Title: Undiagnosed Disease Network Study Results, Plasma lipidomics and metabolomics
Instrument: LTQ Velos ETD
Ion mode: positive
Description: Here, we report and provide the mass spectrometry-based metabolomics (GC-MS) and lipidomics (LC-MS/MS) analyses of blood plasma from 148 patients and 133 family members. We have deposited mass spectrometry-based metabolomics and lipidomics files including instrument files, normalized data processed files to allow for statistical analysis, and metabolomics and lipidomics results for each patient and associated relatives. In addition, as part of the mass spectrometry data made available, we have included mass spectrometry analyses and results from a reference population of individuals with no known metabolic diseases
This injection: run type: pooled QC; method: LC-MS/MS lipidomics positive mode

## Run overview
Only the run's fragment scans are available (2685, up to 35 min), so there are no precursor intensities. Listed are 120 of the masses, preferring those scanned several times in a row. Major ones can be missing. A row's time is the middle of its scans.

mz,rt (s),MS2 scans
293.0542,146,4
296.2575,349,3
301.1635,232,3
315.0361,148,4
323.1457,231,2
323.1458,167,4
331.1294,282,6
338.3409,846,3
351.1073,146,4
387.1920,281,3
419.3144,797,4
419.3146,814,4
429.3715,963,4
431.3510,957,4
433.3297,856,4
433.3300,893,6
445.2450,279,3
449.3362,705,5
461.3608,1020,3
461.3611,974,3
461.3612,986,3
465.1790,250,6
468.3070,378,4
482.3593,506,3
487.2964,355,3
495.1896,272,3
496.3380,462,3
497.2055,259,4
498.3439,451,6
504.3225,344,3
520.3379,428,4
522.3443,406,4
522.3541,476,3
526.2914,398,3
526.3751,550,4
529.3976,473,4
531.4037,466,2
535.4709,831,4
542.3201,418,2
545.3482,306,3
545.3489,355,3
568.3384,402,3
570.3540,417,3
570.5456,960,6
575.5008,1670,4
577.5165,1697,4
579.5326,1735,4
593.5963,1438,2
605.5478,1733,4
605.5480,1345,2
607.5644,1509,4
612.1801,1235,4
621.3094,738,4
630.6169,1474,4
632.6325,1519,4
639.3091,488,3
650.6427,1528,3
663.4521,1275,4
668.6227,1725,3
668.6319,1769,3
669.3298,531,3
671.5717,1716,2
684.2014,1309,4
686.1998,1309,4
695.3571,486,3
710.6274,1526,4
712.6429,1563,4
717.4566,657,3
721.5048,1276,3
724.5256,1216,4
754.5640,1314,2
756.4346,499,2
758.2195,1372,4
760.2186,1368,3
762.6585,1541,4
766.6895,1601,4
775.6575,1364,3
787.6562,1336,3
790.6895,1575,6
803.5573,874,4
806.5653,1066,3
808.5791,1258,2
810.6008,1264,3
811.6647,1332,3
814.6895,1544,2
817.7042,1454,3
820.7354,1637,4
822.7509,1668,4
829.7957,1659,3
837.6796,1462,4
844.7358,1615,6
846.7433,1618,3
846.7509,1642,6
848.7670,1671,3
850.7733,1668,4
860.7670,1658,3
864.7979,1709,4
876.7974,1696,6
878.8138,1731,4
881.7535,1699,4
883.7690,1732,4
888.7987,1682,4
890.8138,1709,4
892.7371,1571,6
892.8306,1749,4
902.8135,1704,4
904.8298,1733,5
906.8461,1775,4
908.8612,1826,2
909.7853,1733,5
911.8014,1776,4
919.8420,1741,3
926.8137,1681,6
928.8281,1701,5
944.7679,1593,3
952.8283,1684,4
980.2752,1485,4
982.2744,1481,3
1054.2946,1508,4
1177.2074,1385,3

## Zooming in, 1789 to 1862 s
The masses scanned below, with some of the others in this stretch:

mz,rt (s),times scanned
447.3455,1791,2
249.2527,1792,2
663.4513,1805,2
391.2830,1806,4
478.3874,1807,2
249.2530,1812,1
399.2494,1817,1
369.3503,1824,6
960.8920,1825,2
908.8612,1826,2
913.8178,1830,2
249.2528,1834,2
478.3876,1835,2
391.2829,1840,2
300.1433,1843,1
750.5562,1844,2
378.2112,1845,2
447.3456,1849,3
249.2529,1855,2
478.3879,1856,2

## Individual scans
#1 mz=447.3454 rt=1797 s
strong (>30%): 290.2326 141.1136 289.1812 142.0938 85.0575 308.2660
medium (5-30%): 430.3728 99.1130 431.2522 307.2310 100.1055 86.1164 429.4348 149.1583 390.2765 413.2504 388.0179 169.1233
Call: Tentative composition C28H47O4+. A better scan would help confirm this. Some main peaks are unassigned, so the spectrum may be mixed.

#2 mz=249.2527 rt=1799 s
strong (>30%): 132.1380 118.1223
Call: Small ions: 132.1380 C7H18NO+, 118.1223 C6H16NO+. No confident formula. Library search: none.

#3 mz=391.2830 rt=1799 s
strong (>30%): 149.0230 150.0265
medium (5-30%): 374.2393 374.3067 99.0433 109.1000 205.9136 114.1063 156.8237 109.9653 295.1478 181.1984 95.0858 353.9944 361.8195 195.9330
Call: C24H39O4+; most likely C24H38O4 as [M+H]+. No structure assigned.
Possible structures for C24H38O4 [M+H]+ (probability):
Dioctyl Phthalate, CCCCCCCCOC(=O)c1ccccc1C(=O)OCCCCCCCC, p=0.05
Diisooctyl phthalate, CC(C)CCCCCOC(=O)c1ccccc1C(=O)OCCCCCC(C)C, p=0.04
Di-n-2-propylpentylphthalate, CCCC(CCC)COC(=O)c1ccccc1C(=O)OCC(CCC)CCC, p=0.03
other, p=0.88
Peaks:
149.0230: C8H5O3+
109.1000: C8H13+
99.0433: C5H7O2+
95.0858: C7H11+

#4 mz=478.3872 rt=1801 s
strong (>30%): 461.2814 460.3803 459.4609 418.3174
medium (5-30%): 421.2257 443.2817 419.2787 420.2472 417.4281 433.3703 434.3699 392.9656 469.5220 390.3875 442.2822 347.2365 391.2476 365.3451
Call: The ion is C29H52NO4+. A better scan would help confirm this.

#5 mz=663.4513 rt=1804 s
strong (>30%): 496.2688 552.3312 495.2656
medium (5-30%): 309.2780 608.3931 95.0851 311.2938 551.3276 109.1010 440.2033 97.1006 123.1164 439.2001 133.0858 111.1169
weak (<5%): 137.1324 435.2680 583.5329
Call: Tentative composition C42H64O4P+.

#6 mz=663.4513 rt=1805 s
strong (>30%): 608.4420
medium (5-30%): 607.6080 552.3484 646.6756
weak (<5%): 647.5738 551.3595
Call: Tentative composition C42H64O4P+. A better scan would help confirm this. Some main peaks are unassigned, so the spectrum may be mixed.

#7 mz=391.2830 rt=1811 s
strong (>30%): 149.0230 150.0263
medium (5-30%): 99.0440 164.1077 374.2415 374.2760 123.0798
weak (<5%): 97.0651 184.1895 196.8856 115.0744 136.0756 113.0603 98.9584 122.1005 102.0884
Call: C24H39O4+; most likely C24H38O4 as [M+H]+. No structure assigned.
Possible structures for C24H38O4 [M+H]+ (probability):
Dioctyl Phthalate, CCCCCCCCOC(=O)c1ccccc1C(=O)OCCCCCCCC, p=0.06
Diisooctyl phthalate, CC(C)CCCCCOC(=O)c1ccccc1C(=O)OCCCCCC(C)C, p=0.06
Di-n-2-propylpentylphthalate, CCCC(CCC)COC(=O)c1ccccc1C(=O)OCC(CCC)CCC, p=0.05
other, p=0.83
Peaks:
149.0230: C8H5O3+
123.0798: C8H11O+
115.0744: C6H11O2+
113.0603: C6H9O2+
99.0440: C5H7O2+
97.0651: C6H9O+

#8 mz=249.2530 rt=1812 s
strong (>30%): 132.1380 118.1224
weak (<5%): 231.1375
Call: Small ions: 132.1380 C7H18NO+, 118.1224 C6H16NO+. No confident formula. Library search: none.

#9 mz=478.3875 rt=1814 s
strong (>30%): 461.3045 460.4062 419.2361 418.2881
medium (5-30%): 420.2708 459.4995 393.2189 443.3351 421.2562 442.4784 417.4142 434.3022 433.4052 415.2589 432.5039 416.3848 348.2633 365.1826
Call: Tentative composition C29H52NO4+. A better scan would help confirm this. Some main peaks are unassigned, so the spectrum may be mixed.

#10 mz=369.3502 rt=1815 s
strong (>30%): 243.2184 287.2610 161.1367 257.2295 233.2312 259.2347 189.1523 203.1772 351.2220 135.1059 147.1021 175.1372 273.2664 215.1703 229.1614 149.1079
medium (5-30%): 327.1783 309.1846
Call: Tentative composition C27H45+. A better scan would help confirm this.

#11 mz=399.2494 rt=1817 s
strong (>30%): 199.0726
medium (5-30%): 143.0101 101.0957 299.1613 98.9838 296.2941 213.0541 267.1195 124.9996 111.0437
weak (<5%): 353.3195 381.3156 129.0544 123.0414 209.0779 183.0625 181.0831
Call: [M+H]+ of C18H39O7P, probably Tri(butoxyethyl)phosphate, CCCCOCCOP(=O)(OCCOCCCC)OCCOCCCC. Likely class: Organic phosphoric acids and derivatives.
Possible structures for C18H39O7P [M+H]+ (probability):
Tri(butoxyethyl)phosphate, CCCCOCCOP(=O)(OCCOCCCC)OCCOCCCC, p=0.89
other, p=0.11
Peaks:
299.1613: C12H28O6P+
199.0726: C6H16O5P+
143.0101: C2H8O5P+
129.0544: C6H9O3+
124.9996: C2H6O4P+
111.0437: C6H7O2+
101.0957: C6H13O+
98.9838: H4O4P+

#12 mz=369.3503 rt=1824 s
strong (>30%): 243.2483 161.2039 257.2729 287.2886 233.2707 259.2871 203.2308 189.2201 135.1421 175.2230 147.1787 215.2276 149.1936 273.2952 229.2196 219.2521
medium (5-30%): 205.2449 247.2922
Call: The ion is C27H45+. A better scan would help confirm this. Some main peaks are unassigned, so the spectrum may be mixed.

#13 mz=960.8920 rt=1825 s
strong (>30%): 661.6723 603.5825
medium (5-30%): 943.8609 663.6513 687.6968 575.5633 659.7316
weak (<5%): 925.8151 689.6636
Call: Tentative composition C61H118NO6+.
Peaks:
687.6968: C47H91O2+

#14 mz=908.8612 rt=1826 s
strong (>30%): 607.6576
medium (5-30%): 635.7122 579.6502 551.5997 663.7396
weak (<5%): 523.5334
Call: The ion is C57H114NO6+. A better scan would help confirm this.

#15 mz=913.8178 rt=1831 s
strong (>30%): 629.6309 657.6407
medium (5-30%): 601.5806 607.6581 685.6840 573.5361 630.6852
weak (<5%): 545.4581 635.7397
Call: The ion is C57H110NaO6+. A better scan would help confirm this.

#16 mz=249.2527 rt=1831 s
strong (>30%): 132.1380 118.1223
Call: Small ions: 132.1380 C7H18NO+, 118.1223 C6H16NO+. No confident formula. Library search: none.

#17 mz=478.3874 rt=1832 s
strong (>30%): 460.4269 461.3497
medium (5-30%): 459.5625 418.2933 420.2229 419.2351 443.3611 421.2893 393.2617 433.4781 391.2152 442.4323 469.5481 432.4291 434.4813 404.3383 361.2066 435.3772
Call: Tentative composition C29H52NO4+.

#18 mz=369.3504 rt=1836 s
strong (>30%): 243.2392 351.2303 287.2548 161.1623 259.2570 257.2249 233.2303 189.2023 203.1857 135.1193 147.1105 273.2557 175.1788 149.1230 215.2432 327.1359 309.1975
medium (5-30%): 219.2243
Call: Tentative composition C27H45+. A better scan would help confirm this. Some main peaks are unassigned, so the spectrum may be mixed.

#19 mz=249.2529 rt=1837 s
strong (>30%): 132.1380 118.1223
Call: Small ions: 132.1380 C7H18NO+, 118.1223 C6H16NO+. No confident formula. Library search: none.

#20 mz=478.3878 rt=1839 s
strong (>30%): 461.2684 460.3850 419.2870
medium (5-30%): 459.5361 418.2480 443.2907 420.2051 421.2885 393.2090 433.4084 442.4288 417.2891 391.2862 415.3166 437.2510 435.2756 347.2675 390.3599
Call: Tentative composition C29H52NO4+. A better scan would help confirm this.

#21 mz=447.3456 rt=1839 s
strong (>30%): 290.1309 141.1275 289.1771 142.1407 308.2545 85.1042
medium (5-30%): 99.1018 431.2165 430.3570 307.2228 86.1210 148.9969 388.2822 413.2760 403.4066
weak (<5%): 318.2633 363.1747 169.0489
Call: Tentative composition C28H47O4+. Some main peaks are unassigned, so the spectrum may be mixed.

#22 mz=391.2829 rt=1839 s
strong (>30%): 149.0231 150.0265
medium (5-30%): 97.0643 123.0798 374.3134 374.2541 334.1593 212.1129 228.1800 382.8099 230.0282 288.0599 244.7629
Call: C24H39O4+; most likely C24H38O4 as [M+H]+. No structure assigned. Likely class: Benzene and substituted derivatives.
Possible structures for C24H38O4 [M+H]+ (probability):
Dioctyl Phthalate, CCCCCCCCOC(=O)c1ccccc1C(=O)OCCCCCCCC, p=0.06
Diisooctyl phthalate, CC(C)CCCCCOC(=O)c1ccccc1C(=O)OCCCCCC(C)C, p=0.05
Di-n-2-propylpentylphthalate, CCCC(CCC)COC(=O)c1ccccc1C(=O)OCC(CCC)CCC, p=0.05
other, p=0.84
Peaks:
149.0231: C8H5O3+
123.0798: C8H11O+
97.0643: C6H9O+

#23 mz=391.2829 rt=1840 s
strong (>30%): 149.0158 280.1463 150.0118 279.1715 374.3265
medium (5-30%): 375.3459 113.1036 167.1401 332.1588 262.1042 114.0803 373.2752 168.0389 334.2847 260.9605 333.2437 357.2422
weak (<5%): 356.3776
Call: Tentative composition C24H39O4+. A better scan would help confirm this. Some main peaks are unassigned, so the spectrum may be mixed.

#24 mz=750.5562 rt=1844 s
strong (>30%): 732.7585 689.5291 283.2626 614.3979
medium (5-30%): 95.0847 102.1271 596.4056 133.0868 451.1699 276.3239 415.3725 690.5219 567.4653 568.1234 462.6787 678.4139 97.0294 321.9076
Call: Small ions: 102.1271 C6H16N+, 95.0847 C7H11+. No confident formula. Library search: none.

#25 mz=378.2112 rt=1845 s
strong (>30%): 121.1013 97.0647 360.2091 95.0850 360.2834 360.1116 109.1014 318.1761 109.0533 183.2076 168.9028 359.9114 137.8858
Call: Tentative composition C17H32NO8+. A better scan would help confirm this.

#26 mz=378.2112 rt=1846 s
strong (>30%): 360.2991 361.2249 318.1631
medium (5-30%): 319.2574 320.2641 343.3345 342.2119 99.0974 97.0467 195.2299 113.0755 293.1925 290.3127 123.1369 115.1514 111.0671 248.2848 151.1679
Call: Tentative composition C17H32NO8+. A better scan would help confirm this.

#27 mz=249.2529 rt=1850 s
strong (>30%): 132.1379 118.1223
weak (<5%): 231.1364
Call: Small ions: 132.1379 C7H18NO+, 118.1223 C6H16NO+. No confident formula. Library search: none.

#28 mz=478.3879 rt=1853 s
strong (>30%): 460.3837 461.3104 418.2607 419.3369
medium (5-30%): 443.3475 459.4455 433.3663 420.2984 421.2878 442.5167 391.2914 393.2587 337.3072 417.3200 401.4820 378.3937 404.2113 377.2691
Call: Tentative composition C29H52NO4+.

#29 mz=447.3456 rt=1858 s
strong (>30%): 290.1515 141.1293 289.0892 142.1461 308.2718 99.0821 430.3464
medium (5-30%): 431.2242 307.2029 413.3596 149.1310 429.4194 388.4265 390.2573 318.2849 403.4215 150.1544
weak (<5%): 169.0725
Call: Tentative composition C28H47O4+. Some main peaks are unassigned, so the spectrum may be mixed.

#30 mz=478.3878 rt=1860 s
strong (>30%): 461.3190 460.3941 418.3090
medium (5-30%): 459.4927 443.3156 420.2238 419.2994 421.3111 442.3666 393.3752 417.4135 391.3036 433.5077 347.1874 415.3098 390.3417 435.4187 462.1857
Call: Tentative composition C29H52NO4+.

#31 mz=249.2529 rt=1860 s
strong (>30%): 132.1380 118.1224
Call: Small ions: 132.1380 C7H18NO+, 118.1224 C6H16NO+. No confident formula. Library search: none.

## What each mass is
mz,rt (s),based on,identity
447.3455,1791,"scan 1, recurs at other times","tentatively C28H47O4+ (the spectrum may be mixed) (perhaps background, or a peak's tail)"
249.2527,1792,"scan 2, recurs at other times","unknown (perhaps background, or a peak's tail)"
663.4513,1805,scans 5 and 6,tentatively C42H64O4P+
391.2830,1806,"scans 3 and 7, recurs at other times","probably C24H38O4 [M+H]+ (perhaps background, or a peak's tail)"
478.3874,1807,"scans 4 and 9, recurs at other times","probably C29H52NO4+ (perhaps background, or a peak's tail)"
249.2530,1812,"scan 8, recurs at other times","unknown (perhaps background, or a peak's tail)"
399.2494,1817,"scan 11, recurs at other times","likely Tri(butoxyethyl)phosphate, C18H39O7P [M+H]+, usually a lab contaminant (perhaps background, or a peak's tail)"
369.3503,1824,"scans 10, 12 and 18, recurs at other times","tentatively C27H45+ (perhaps background, or a peak's tail)"
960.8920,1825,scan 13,tentatively C61H118NO6+
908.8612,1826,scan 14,probably C57H114NO6+
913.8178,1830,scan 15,probably C57H110NaO6+
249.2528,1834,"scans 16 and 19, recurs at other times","unknown (perhaps background, or a peak's tail)"
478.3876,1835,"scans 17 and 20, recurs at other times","tentatively C29H52NO4+ (perhaps background, or a peak's tail)"
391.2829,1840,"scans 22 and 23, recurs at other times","probably C24H38O4 [M+H]+ (perhaps background, or a peak's tail)"
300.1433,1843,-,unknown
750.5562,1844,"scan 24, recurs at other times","unknown (perhaps background, or a peak's tail)"
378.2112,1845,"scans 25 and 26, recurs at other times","tentatively C17H32NO8+ (perhaps background, or a peak's tail)"
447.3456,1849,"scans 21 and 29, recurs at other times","tentatively C28H47O4+ (the spectrum may be mixed) (perhaps background, or a peak's tail)"
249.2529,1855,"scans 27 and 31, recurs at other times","unknown (perhaps background, or a peak's tail)"
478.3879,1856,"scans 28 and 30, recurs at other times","tentatively C29H52NO4+ (perhaps background, or a peak's tail)"